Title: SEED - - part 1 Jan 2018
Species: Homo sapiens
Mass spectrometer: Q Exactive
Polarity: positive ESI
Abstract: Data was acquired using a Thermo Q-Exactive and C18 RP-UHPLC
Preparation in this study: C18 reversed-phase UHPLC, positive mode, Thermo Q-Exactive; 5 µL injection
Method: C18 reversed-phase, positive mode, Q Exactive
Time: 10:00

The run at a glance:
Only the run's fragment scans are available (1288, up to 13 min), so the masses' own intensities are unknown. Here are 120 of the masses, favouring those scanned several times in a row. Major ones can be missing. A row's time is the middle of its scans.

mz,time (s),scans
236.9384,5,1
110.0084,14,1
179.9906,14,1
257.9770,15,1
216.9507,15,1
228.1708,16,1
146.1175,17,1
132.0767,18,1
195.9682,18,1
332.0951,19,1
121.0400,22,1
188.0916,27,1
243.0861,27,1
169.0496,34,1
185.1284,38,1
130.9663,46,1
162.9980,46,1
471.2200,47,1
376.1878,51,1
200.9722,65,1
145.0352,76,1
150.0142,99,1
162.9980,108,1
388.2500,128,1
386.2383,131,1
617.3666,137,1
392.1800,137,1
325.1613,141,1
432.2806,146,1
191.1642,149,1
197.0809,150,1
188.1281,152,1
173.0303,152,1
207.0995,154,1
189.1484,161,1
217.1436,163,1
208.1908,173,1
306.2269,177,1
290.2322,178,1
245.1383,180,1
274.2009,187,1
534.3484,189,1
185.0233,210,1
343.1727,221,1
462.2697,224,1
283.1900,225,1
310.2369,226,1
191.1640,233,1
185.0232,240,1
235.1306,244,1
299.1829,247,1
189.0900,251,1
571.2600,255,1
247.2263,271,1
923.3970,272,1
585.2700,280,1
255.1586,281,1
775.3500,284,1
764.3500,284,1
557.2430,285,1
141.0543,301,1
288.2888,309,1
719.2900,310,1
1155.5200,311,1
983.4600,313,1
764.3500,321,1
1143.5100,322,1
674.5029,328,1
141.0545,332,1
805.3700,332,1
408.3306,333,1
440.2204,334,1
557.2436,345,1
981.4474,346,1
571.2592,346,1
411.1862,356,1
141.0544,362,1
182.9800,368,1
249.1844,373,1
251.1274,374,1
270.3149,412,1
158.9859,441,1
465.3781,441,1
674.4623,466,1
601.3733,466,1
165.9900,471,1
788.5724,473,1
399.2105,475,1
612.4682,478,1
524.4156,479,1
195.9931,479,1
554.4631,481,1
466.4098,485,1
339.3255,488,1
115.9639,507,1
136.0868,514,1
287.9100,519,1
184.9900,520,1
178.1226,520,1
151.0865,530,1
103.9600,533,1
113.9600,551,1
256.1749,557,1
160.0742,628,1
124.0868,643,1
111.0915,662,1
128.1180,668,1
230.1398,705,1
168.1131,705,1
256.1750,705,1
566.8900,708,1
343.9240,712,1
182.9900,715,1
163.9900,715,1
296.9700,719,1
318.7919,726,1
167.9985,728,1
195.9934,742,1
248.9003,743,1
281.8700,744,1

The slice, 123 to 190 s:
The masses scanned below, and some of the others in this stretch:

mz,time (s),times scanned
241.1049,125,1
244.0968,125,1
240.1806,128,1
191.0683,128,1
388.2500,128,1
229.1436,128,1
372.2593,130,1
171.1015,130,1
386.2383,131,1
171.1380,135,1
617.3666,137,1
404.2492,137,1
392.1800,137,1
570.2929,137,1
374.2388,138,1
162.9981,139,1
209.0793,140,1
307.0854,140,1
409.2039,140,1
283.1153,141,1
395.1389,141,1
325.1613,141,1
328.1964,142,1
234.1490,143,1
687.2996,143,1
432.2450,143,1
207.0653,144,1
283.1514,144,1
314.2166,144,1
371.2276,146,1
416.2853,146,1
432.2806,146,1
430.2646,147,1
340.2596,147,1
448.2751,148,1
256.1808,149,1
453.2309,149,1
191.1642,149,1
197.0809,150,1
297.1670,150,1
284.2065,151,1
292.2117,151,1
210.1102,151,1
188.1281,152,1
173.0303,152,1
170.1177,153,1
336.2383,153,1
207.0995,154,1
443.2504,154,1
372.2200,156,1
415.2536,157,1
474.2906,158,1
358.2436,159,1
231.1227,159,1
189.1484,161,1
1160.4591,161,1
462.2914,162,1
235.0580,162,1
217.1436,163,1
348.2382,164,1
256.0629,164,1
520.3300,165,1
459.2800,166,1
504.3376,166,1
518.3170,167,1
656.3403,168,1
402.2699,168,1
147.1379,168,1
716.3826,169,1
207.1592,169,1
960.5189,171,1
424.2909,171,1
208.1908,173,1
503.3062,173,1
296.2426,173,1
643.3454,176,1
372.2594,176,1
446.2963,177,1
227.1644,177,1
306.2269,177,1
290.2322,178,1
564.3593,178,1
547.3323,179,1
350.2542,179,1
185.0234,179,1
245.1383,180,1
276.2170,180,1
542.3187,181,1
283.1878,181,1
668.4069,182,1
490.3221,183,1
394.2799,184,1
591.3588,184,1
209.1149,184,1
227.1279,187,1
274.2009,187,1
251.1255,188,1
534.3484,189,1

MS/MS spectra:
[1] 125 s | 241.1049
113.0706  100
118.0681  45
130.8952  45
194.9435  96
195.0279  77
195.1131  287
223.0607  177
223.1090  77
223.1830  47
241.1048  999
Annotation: By mass alone: 113.0706 C5H9N2O+.

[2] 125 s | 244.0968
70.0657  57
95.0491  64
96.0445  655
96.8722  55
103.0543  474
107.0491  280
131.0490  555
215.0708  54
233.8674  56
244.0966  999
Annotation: Ion formula C14H14NO3+; adduct and structure open.
Annotated peaks:
70.0657 = C4H8N+
95.0491 = C6H7O+
96.0445 = C5H6NO+
103.0543 = C8H7+
107.0491 = C7H7O+
131.0490 = C9H7O+
215.0708 = C13H11O3+ (CH3N lost)
244.0966 = precursor

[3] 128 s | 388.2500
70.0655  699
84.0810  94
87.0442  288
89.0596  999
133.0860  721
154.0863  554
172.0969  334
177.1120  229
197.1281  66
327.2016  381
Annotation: Candidate ion formulas, none certain: C20H38NO4S+, score 0.17. By mass alone: 89.0596 C4H9O2+, 87.0442 C4H7O2+, 84.0810 C5H10N+, 70.0655 C4H8N+. Often a marker: 89.0596 (polyethylene glycol unit), 70.0655 (proline immonium); isomers are possible.

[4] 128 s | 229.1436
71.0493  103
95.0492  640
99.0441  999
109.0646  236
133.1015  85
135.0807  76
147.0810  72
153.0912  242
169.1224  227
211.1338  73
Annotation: Likely formula C12H20O4 ([M+H]+, ion C12H21O4+).
Annotated peaks:
71.0493 = C4H7O+
95.0492 = C6H7O+
99.0441 = C5H7O2+
109.0646 = C7H9O+
133.1015 = C10H13+
135.0807 = C9H11O+
147.0810 = C10H11O+
153.0912 = C9H13O2+ (C3H8O2 lost)
169.1224 = C10H17O2+ (C2H4O2 lost)
211.1338 = C12H19O3+ (H2O lost)

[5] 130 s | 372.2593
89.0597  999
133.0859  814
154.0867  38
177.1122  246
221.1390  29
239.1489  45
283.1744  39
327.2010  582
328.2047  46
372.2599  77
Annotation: Likely formula C16H34O8 ([M+NH4]+, ion C16H38NO8+). Likely class: Organooxygen compounds.
Ranked candidates for C16H34O8 [M+NH4]+:
CCOCCOCCOCCOCCOCCOCCOCCO 20%
none of these 80%
Annotated peaks:
89.0597 = C4H9O2+
133.0859 = C6H13O3+
177.1122 = C8H17O4+
239.1489 = C10H23O6+
327.2010 = C14H31O8+ (C2H7N lost)
372.2599 = precursor

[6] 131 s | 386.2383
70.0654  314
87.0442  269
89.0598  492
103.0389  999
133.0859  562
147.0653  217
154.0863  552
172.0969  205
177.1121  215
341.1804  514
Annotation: Ion formula C16H36NO9+; adduct and structure open.
Annotated peaks:
87.0442 = C4H7O2+
89.0598 = C4H9O2+
103.0389 = C4H7O3+
133.0859 = C6H13O3+
147.0653 = C6H11O4+
154.0863 = C8H12NO2+
172.0969 = C8H14NO3+
177.1121 = C8H17O4+
341.1804 = C14H29O9+ (C2H7N lost)

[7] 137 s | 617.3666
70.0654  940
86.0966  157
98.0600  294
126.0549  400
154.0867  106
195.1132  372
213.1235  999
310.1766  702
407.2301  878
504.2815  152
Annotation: Likely formula C31H48N6O7 ([M+H]+, ion C31H49N6O7+).
Ranked candidates for C31H48N6O7 [M+H]+:
CC(C)CC(N)C(=O)N1CCCC1C(=O)N1CCCC1C(=O)N1CCCC1C(=O)N1CCCC1C(=O)N1CCCC1C(=O)O 23%
CCC(C)C(N)C(=O)N1CCCC1C(=O)N1CCCC1C(=O)N1CCCC1C(=O)N1CCCC1C(=O)N1CCCC1C(=O)O (in silico) 12%
none of these 65%
Annotated peaks:
70.0654 = C4H8N+
86.0966 = C5H12N+
98.0600 = C5H8NO+
126.0549 = C6H8NO2+
154.0867 = C8H12NO2+
195.1132 = C10H15N2O2+
213.1235 = C10H17N2O3+
310.1766 = C15H24N3O4+
407.2301 = C20H31N4O5+
504.2815 = C25H38N5O6+

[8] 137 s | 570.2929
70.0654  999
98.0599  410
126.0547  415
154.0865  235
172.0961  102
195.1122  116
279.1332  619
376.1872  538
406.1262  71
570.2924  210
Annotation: [M+H]+ of C29H39N5O7; a weak lead is O=C(O)C(Cc1ccc(O)cc1)NC(=O)C1CCCN1C(=O)C1CCCN1C(=O)C1CCCN1C(=O)C1CCCN1 or something close to it. Likely class: Polypeptides.
Annotated peaks:
70.0654 = C4H8N+
98.0599 = C5H8NO+
126.0547 = C6H8NO2+
154.0865 = C8H12NO2+
172.0961 = C8H14NO3+
195.1122 = C10H15N2O2+
279.1332 = C14H19N2O4+
376.1872 = C19H26N3O5+
570.2924 = precursor

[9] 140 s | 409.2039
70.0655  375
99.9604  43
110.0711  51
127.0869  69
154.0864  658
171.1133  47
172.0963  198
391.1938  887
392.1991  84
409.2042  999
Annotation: Candidate ion formulas, none certain: C23H26FN4O2+, score 0.62; C14H29N6O8+, score 0.38. Top candidate: [M+H]+ of C23H25FN4O2. If C23H26FN4O2+: assigned ions: 391.1938 C23H24FN4O+, 171.1133 C8H15N2O2+, 154.0864 C8H12NO2+, 127.0869 C6H11N2O+, 110.0711 C5H8N3+, 70.0655 C4H8N+. Mass differences fit H2O to 391.1938.

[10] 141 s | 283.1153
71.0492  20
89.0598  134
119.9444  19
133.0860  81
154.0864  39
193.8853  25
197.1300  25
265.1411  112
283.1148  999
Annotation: By mass alone: 154.0864 C8H12NO2+, 89.0598 C4H9O2+, 71.0492 C4H7O+. Often a marker: 89.0598 (polyethylene glycol unit); isomers are possible.

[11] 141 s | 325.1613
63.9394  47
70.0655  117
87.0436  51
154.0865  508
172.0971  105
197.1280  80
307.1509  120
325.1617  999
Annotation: Candidate ion formulas, none certain: C12H25N2O8+, score 0.83. Top candidate: [M+H]+ of C12H24N2O8. If C12H25N2O8+: peaks explained: 307.1509 C12H23N2O7+, 197.1280 C10H17N2O2+, 172.0971 C8H14NO3+, 154.0865 C8H12NO2+, 87.0436 C4H7O2+, 70.0655 C4H8N+. Mass differences fit H2O to 307.1509.

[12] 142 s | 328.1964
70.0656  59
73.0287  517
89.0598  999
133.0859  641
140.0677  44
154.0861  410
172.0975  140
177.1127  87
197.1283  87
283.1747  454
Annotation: Ion formula C13H30NO8+; adduct and structure open. Likely class: Carboxylic acids and derivatives.
Annotated peaks:
73.0287 = C3H5O2+
89.0598 = C4H9O2+
133.0859 = C6H13O3+
154.0861 = C8H12NO2+
172.0975 = C8H14NO3+
177.1127 = C8H17O4+
283.1747 = C12H27O7+ (CH3NO lost)

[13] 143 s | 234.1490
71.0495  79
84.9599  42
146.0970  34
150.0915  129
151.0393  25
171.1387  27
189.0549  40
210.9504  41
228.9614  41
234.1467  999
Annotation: By mass alone: 171.1387 C10H19O2+, 150.0915 C9H12NO+, 146.0970 C10H12N+, 71.0495 C4H7O+.

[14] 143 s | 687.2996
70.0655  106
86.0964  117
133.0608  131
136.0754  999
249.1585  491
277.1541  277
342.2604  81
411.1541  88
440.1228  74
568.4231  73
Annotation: Likely formula C32H42N6O11 ([M+H]+, ion C32H43N6O11+).
Annotated peaks:
70.0655 = C4H8N+
86.0964 = C5H12N+
133.0608 = C4H9N2O3+
136.0754 = C8H10NO+
277.1541 = C15H21N2O3+
411.1541 = C22H23N2O6+

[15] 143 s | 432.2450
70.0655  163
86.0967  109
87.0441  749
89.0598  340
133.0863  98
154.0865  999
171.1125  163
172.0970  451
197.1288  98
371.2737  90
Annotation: By mass alone: 172.0970 C8H14NO3+, 154.0865 C8H12NO2+, 133.0863 C6H13O3+, 89.0598 C4H9O2+, 87.0441 C4H7O2+, 86.0967 C5H12N+, 70.0655 C4H8N+. Often a marker: 89.0598 (polyethylene glycol unit), 70.0655 (proline immonium); isomers are possible.

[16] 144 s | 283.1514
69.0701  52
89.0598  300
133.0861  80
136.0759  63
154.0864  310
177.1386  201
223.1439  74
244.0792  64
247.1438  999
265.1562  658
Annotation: By mass alone: 136.0759 C8H10NO+, 133.0861 C6H13O3+, 89.0598 C4H9O2+, 69.0701 C5H9+. Often a marker: 89.0598 (polyethylene glycol unit); isomers are possible.

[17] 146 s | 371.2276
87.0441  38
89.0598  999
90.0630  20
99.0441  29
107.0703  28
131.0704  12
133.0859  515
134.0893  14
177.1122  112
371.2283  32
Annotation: C16H34O9, seen as [M+H]+; assigned to Octaethylene glycol, OCCOCCOCCOCCOCCOCCOCCOCCO. Likely class: Organooxygen compounds.
Ranked candidates for C16H34O9 [M+H]+:
Octaethylene glycol, OCCOCCOCCOCCOCCOCCOCCOCCO 92%
none of these 8%
Annotated peaks:
89.0598 = C4H9O2+ from *CCOCCO
133.0859 = C6H13O3+ from *CCOCCOCCO
177.1122 = C8H17O4+ from *CCOCCOCCOCCO
371.2283 = precursor

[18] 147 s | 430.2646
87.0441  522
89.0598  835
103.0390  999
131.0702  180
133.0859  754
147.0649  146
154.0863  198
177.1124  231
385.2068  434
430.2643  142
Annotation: Likely formula C18H36O10 ([M+NH4]+, ion C18H40NO10+).
Ranked candidates for C18H36O10 [M+NH4]+:
CCOC(=O)COCCOCCOCCOCCOCCOCCOCCO 35%
COC(=O)CCOCCOCCOCCOCCOCCOCCOCCO 13%
none of these 52%
Annotated peaks:
87.0441 = C4H7O2+
89.0598 = C4H9O2+
103.0390 = C4H7O3+
131.0702 = C6H11O3+
133.0859 = C6H13O3+
147.0649 = C6H11O4+
154.0863 = C8H12NO2+
177.1124 = C8H17O4+
385.2068 = C16H33O10+ (C2H7N lost)
430.2643 = precursor

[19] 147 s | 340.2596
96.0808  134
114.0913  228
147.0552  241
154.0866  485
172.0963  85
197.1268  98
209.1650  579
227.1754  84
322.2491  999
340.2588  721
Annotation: Likely formula C18H33N3O3 ([M+H]+, ion C18H34N3O3+).
Ranked candidates for C18H33N3O3 [M+H]+:
O=C1CCCCCNC(=O)CCCCCNC(=O)CCCCCN1 49%
1-[4,6-bis(1-hydroxypentyl)-1,3,5-triazin-2-yl]pentan-1-ol, CCCCC(O)c1nc(C(O)CCCC)nc(C(O)CCCC)n1 5%
none of these 46%
Annotated peaks:
96.0808 = C6H10N+
114.0913 = C6H12NO+
147.0552 = C8H7N2O+
154.0866 = C8H12NO2+
172.0963 = C8H14NO3+
209.1650 = C12H21N2O+
227.1754 = C12H23N2O2+
322.2491 = C18H32N3O2+ (H2O lost)
340.2588 = precursor

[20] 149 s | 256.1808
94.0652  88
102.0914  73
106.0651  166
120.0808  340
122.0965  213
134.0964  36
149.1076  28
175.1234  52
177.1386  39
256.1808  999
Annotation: Ion formula C16H22N3+; adduct and structure open.
Annotated peaks:
94.0652 = C6H8N+
106.0651 = C7H8N+
120.0808 = C8H10N+
122.0965 = C8H12N+
134.0964 = C9H12N+
149.1076 = C9H13N2+
175.1234 = C11H15N2+ (C5H7N lost)
177.1386 = C11H17N2+ (C5H5N lost)
256.1808 = precursor

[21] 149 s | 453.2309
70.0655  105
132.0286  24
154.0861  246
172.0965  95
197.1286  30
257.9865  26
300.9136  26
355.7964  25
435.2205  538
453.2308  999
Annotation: Mass differences fit H2O to 435.2205. By mass alone: 70.0655 C4H8N+. Often a marker: 70.0655 (proline immonium); isomers are possible.

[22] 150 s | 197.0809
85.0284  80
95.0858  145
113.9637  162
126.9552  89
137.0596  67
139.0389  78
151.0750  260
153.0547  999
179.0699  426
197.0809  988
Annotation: Likely formula C10H12O4 ([M+H]+, ion C10H13O4+).
Ranked candidates for C10H12O4 [M+H]+:
Cc1cc2c(c(=O)o1)C(C)CC(O)O2 41%
CC1OC=C2C(=O)OCCC2C1C=O 4%
Cc1cc(=O)c2c(o1)C(C)CC(O)O2 (in silico) 3%
none of these 52%
Annotated peaks:
85.0284 = C4H5O2+
95.0858 = C7H11+
137.0596 = C8H9O2+ (C2H4O2 lost)
139.0389 = C7H7O3+ (C3H6O lost)
151.0750 = C9H11O2+ (CH2O2 lost)
153.0547 = C8H9O3+ (C2H4O lost)
179.0699 = C10H11O3+ (H2O lost)
197.0809 = precursor

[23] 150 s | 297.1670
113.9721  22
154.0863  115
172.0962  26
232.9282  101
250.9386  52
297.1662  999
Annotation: Best ion formula, uncertain: C14H26NaO5+. This ion alone may not settle the call.

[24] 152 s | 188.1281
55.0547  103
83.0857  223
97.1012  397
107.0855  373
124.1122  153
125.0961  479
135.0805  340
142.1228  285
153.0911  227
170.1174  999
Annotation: [M+H]+ of C9H17NO3; best candidate, uncertain: 9-amino-9-oxononanoic acid, NC(=O)CCCCCCCC(=O)O. Likely class: Fatty Acyls.
Ranked candidates for C9H17NO3 [M+H]+:
9-amino-9-oxononanoic acid, NC(=O)CCCCCCCC(=O)O 52%
8-amino-7-oxononanoic acid, CC(N)C(=O)CCCCCC(=O)O 7%
8-amino-2-methyl-8-oxooctanoic acid, CC(CCCCCC(N)=O)C(=O)O 5%
none of these 36%
Annotated peaks:
55.0547 = C4H7+
83.0857 = C6H11+
97.1012 = C7H13+ (C2H5NO3 lost)
107.0855 = C8H11+
124.1122 = C8H14N+ (CH2O2 + H2O lost)
125.0961 = C8H13O+ (CH5NO2 lost)
135.0805 = C9H11O+ (2 H2O + NH3 lost)
142.1228 = C8H16NO+ (CH2O2 lost)
153.0911 = C9H13O2+ (H2O + NH3 lost)
170.1174 = C9H16NO2+ (H2O lost)

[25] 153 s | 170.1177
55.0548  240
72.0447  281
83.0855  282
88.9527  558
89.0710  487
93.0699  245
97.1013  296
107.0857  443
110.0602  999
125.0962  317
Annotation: Comes out with scan 24, and together they fit one molecule, C9H17NO3, as [M+H]+ there and [M+H-H2O]+ here. That would make the ion C9H16NO2+.
Annotated peaks:
55.0548 = C4H7+
72.0447 = C3H6NO+ (C6H10O lost)
83.0855 = C6H11+ (C3H5NO2 lost)
93.0699 = C7H9+ (C2H7NO2 lost)
97.1013 = C7H13+ (C2H3NO2 lost)
107.0857 = C8H11+ (CH5NO2 lost)
110.0602 = C6H8NO+ (C3H8O lost)
125.0962 = C8H13O+ (CH3NO lost)

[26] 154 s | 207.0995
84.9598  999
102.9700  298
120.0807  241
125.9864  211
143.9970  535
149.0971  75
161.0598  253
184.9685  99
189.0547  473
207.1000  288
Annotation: No annotation.

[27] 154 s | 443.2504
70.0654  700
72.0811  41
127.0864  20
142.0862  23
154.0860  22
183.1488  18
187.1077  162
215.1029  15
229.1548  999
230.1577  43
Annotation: Likely formula C20H34N4O7 ([M+H]+, ion C20H35N4O7+).
Ranked candidates for C20H34N4O7 [M+H]+:
CC(C)CC(NC(=O)C1CCCN1C(=O)C(NC(=O)C(N)CC(=O)O)C(C)C)C(=O)O (in silico) 7%
CCC(C)C(NC(=O)C1CCCN1C(=O)C(NC(=O)C(N)CC(=O)O)C(C)C)C(=O)O (in silico) 4%
none of these 89%
Annotated peaks:
70.0654 = C4H8N+
72.0811 = C4H10N+
187.1077 = C8H15N2O3+
229.1548 = C11H21N2O3+

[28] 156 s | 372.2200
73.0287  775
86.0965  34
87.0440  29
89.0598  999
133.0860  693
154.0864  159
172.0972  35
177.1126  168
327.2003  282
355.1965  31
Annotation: Likely formula C15H30O9 ([M+NH4]+, ion C15H34NO9+). Likely class: Carboxylic acids and derivatives.
Ranked candidates for C15H30O9 [M+NH4]+:
O=COCCOCCOCCOCCOCCOCCOCCO (in silico) 22%
O=C(O)CCOCCOCCOCCOCCOCCOCCO 5%
none of these 73%
Annotated peaks:
73.0287 = C3H5O2+
89.0598 = C4H9O2+
133.0860 = C6H13O3+
154.0864 = C8H12NO2+
177.1126 = C8H17O4+
327.2003 = C14H31O8+ (CH3NO lost)

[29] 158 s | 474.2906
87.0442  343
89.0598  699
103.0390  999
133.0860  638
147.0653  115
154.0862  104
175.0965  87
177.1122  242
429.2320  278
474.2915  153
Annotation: Likely formula C20H40O11 ([M+NH4]+, ion C20H44NO11+).
Ranked candidates for C20H40O11 [M+NH4]+:
CCOC(=O)COCCOCCOCCOCCOCCOCCOCCOCCO (in silico) 19%
none of these 81%
Annotated peaks:
87.0442 = C4H7O2+
89.0598 = C4H9O2+
103.0390 = C4H7O3+
133.0860 = C6H13O3+
147.0653 = C6H11O4+
154.0862 = C8H12NO2+
175.0965 = C8H15O4+
177.1122 = C8H17O4+
429.2320 = C18H37O11+ (C2H7N lost)
474.2915 = precursor

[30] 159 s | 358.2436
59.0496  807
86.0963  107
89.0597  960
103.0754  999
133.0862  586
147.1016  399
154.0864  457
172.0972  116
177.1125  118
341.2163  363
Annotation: Ion formula C15H36NO8+; adduct and structure open. Likely class: Organooxygen compounds.
Annotated peaks:
59.0496 = C3H7O+
89.0597 = C4H9O2+
103.0754 = C5H11O2+
133.0862 = C6H13O3+
147.1016 = C7H15O3+
154.0864 = C8H12NO2+
172.0972 = C8H14NO3+
177.1125 = C8H17O4+
341.2163 = C15H33O8+ (NH3 lost)

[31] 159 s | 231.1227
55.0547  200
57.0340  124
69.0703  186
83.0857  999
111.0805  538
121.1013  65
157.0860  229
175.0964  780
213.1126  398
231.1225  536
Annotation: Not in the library, but it fragments like Suberyl glycine (O=C(O)CCCCCCC(O)=NCC(=O)O) offset by -0.9952 = +CH -N. Likely C11H18O5, observed as [M+H]+. The formula is firmer than the structure.
Annotated peaks:
55.0547 = C4H7+
69.0703 = C5H9+
83.0857 = C6H11+
111.0805 = C7H11O+
157.0860 = C8H13O3+ (C3H6O2 lost)
175.0964 = C8H15O4+ (C3H4O lost)
213.1126 = C11H17O4+ (H2O lost)
231.1225 = precursor

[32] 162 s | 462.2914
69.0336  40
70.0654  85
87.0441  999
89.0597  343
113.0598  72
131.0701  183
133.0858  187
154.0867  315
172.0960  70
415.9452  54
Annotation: Best ion formula, uncertain: C19H44NO11+.
Annotated peaks:
69.0336 = C4H5O+
87.0441 = C4H7O2+
89.0597 = C4H9O2+
113.0598 = C6H9O2+
131.0701 = C6H11O3+
133.0858 = C6H13O3+
154.0867 = C8H12NO2+
172.0960 = C8H14NO3+

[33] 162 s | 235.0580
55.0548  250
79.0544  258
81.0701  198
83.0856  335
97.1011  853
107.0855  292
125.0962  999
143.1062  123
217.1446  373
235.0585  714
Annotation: By mass alone: 107.0855 C8H11+, 83.0856 C6H11+, 81.0701 C6H9+, 79.0544 C6H7+, 55.0548 C4H7+.

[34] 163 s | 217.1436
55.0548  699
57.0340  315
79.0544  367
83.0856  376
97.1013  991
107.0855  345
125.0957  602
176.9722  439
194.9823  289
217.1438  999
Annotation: Tentatively the lipid MG 8:0;O (C11H22O5, [M+H-H2O]+).
Annotated peaks:
55.0548 = C4H7+
57.0340 = C3H5O+
79.0544 = C6H7+
83.0856 = C6H11+
97.1013 = C7H13+
107.0855 = C8H11+
125.0957 = C8H13O+ (C3H8O3 lost)
217.1438 = precursor

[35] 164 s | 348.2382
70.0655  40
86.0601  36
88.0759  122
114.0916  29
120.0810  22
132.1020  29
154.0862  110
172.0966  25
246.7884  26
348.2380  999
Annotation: Candidate ion formulas, none certain: C17H34NO6+, score 0.76. If C17H34NO6+: assigned ions: 172.0966 C8H14NO3+, 154.0862 C8H12NO2+.

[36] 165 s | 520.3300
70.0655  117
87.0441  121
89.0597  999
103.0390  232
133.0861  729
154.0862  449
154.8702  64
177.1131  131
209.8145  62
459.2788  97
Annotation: Ion formula C22H50NO12+; adduct and structure open. Likely class: Organooxygen compounds.
Annotated peaks:
87.0441 = C4H7O2+
89.0597 = C4H9O2+
103.0390 = C4H7O3+
133.0861 = C6H13O3+
154.0862 = C8H12NO2+
177.1131 = C8H17O4+
459.2788 = C20H43O11+ (C2H7NO lost)

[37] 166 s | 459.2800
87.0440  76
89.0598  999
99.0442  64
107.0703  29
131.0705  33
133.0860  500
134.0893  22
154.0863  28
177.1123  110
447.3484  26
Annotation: C20H42O11, seen as [M+H]+; assigned to decaethylene glycol, OCCOCCOCCOCCOCCOCCOCCOCCOCCOCCO. Likely class: Organooxygen compounds.
Ranked candidates for C20H42O11 [M+H]+:
decaethylene glycol, OCCOCCOCCOCCOCCOCCOCCOCCOCCOCCO 91%
none of these 9%
Annotated peaks:
87.0440 = C4H7O2+
89.0598 = C4H9O2+ from *CCOCCO
99.0442 = C5H7O2+
133.0860 = C6H13O3+ from *CCOCCOCCO
177.1123 = C8H17O4+ from *CCOCCOCCOCCO

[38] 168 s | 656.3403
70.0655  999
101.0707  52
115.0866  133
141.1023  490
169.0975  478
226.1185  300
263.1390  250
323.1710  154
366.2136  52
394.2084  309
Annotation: Likely formula C32H45N7O8 ([M+H]+, ion C32H46N7O8+). Likely class: Polypeptides.
Ranked candidates for C32H45N7O8 [M+H]+:
CC(N)C(=O)N1CCCC1C(=O)N1CCCC1C(=O)NC(CCC(N)=O)C(=O)N1CCCC1C(=O)NC(Cc1ccccc1)C(=O)O (in silico) 22%
none of these 78%
Annotated peaks:
70.0655 = C4H8N+
101.0707 = C4H9N2O+
115.0866 = C5H11N2O+
141.1023 = C7H13N2O+
169.0975 = C8H13N2O2+
226.1185 = C10H16N3O3+
263.1390 = C14H19N2O3+
394.2084 = C18H28N5O5+

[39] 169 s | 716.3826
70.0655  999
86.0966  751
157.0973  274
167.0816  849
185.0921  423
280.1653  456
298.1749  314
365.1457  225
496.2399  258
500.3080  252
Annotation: Likely formula C31H53N7O12 ([M+H]+, ion C31H54N7O12+). Likely class: Polypeptides.
Annotated peaks:
70.0655 = C4H8N+
86.0966 = C5H12N+
157.0973 = C7H13N2O2+
167.0816 = C8H11N2O2+
185.0921 = C8H13N2O3+
280.1653 = C14H22N3O3+

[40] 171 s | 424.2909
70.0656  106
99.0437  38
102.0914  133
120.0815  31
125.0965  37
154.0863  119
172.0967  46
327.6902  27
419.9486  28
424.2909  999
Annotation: Candidate ion formulas, none certain: C20H42NO8+, score 0.76. If C20H42NO8+: peaks explained: 172.0967 C8H14NO3+, 154.0863 C8H12NO2+, 125.0965 C8H13O+, 99.0437 C5H7O2+.

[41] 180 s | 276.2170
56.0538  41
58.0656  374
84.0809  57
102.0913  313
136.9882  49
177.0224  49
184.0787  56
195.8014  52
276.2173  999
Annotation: Best ion formula, uncertain: C14H30NO4+.
Ranked candidates for C14H29NO4 [M+H]+:
13-butyl-1,4,7,10-tetraoxa-13-azacyclopentadecane, CCCCN1CCOCCOCCOCCOCC1 20%
none of these 80%
Annotated peaks:
58.0656 = C3H8N+
84.0809 = C5H10N+
102.0913 = C5H12NO+
276.2173 = precursor

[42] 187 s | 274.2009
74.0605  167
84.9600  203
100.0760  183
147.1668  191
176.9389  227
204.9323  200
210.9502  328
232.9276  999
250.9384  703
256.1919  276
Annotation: Reads as inorganic or metal-containing ion.

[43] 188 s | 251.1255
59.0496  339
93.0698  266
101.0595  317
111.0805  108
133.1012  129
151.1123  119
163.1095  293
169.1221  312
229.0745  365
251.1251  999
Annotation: Best ion formula, uncertain: C12H20NaO4+. This spectrum alone may not be enough to confirm it.
Annotated peaks:
59.0496 = C3H7O+
93.0698 = C7H9+
101.0595 = C5H9O2+
111.0805 = C7H11O+
133.1012 = C10H13+
151.1123 = C10H15O+
163.1095 = C9H16NaO+ (C3H4O3 lost)
169.1221 = C10H17O2+ (C2H3NaO2 lost)
251.1251 = precursor

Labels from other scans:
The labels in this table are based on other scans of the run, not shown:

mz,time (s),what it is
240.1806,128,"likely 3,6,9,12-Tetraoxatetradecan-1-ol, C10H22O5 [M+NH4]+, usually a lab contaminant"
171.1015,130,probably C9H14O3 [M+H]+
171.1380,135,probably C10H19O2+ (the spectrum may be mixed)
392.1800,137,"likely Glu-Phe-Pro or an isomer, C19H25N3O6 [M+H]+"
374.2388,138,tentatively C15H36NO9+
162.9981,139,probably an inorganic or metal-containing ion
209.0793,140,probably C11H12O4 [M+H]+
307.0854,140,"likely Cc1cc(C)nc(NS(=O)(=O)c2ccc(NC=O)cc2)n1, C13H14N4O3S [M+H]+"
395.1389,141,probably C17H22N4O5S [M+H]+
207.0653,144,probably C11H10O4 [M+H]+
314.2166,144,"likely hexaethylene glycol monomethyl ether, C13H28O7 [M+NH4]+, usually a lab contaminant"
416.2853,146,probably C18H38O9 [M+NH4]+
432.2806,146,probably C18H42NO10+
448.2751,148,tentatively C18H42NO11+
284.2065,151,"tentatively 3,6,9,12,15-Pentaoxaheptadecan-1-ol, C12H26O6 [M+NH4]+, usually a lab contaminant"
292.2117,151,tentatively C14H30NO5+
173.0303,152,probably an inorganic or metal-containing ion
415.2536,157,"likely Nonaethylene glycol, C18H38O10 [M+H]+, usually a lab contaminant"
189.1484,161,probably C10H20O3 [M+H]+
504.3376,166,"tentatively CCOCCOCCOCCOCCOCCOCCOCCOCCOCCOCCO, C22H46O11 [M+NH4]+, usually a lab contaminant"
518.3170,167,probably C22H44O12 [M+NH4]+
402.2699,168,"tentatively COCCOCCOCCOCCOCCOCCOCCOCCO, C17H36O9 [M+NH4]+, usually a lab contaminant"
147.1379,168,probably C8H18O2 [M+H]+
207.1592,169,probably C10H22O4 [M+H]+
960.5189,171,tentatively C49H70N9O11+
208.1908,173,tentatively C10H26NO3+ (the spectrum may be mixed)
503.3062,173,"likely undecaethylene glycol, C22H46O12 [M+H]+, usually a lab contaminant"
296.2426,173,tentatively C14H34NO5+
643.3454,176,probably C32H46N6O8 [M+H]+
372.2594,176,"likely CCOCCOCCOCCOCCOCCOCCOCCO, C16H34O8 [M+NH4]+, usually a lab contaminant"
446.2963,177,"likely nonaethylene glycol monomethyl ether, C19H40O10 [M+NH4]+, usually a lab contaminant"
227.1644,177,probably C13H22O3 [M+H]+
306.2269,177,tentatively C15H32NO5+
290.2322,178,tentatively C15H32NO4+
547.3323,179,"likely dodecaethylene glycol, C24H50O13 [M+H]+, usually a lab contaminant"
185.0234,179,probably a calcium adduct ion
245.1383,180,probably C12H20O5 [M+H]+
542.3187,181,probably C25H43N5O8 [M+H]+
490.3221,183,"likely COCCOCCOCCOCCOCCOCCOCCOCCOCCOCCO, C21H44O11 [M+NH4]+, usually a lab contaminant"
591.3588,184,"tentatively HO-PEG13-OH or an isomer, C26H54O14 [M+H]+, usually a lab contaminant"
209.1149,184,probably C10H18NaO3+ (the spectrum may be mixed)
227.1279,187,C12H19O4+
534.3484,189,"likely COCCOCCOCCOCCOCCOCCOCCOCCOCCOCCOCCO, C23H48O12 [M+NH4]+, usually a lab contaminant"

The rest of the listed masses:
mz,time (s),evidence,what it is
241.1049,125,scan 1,unknown
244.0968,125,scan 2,C14H14NO3+
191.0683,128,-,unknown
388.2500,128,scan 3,unknown
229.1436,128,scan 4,probably C12H20O4 [M+H]+
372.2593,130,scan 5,probably C16H34O8 [M+NH4]+
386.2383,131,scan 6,C16H36NO9+
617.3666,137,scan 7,probably C31H48N6O7 [M+H]+
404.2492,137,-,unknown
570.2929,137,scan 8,"tentatively O=C(O)C(Cc1ccc(O)cc1)NC(=O)C1CCCN1C(=O)C1CCCN1C(=O)C1CCCN1C(=O)C1CCCN1 or an isomer, C29H39N5O7 [M+H]+"
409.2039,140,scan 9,unknown
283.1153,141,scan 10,unknown
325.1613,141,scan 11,unknown
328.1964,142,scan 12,C13H30NO8+
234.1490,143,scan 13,unknown
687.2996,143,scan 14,probably C32H42N6O11 [M+H]+
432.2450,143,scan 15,unknown
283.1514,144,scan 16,unknown
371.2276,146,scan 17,"Octaethylene glycol, C16H34O9 [M+H]+, usually a lab contaminant"
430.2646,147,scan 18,probably C18H36O10 [M+NH4]+
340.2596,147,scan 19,probably C18H33N3O3 [M+H]+
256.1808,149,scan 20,C16H22N3+
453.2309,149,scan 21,unknown
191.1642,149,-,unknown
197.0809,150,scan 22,probably C10H12O4 [M+H]+
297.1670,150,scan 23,tentatively C14H26NaO5+
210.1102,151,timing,probably [M+Na]+ of the molecule that gives 188.1281 (tentatively 9-amino-9-oxononanoic acid)
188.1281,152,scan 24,"tentatively 9-amino-9-oxononanoic acid, C9H17NO3 [M+H]+"
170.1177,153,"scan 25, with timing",probably [M+H-H2O]+ of the molecule that gives 188.1281 (tentatively 9-amino-9-oxononanoic acid)
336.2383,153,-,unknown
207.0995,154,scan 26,unknown
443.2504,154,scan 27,probably C20H34N4O7 [M+H]+
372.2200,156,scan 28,probably C15H30O9 [M+NH4]+
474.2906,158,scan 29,probably C20H40O11 [M+NH4]+
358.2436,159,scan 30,"C15H36NO8+, in a PEG-type series, so probably a contaminant"
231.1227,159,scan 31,probably C11H18O5 [M+H]+
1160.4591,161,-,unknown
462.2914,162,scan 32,tentatively C19H44NO11+
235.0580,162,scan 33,unknown
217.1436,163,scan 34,"tentatively MG 8:0;O, C11H22O5 [M+H-H2O]+"
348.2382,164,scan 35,unknown
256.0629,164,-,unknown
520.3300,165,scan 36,C22H50NO12+
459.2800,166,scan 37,"decaethylene glycol, C20H42O11 [M+H]+, usually a lab contaminant"
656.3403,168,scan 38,probably C32H45N7O8 [M+H]+
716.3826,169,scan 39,probably C31H53N7O12 [M+H]+
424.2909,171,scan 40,unknown
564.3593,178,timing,"probably [M+NH4]+ of the molecule that gives 547.3323 (likely dodecaethylene glycol), usually a lab contaminant"
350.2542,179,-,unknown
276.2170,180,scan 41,tentatively C14H30NO4+
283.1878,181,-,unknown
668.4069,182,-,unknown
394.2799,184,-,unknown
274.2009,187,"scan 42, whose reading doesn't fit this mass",unknown
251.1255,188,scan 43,tentatively C12H20NaO4+

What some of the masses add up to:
- At 152 s, 3 masses probably come from one molecule, tentatively 9-amino-9-oxononanoic acid (C9H17NO3): 188.1281 [M+H]+, 210.1102 [M+Na]+ and 170.1177 [M+H-H2O]+.
- At 179 s, 2 masses probably come from one molecule, likely dodecaethylene glycol (C24H50O13), usually a lab contaminant: 547.3323 [M+H]+ and 564.3593 [M+NH4]+.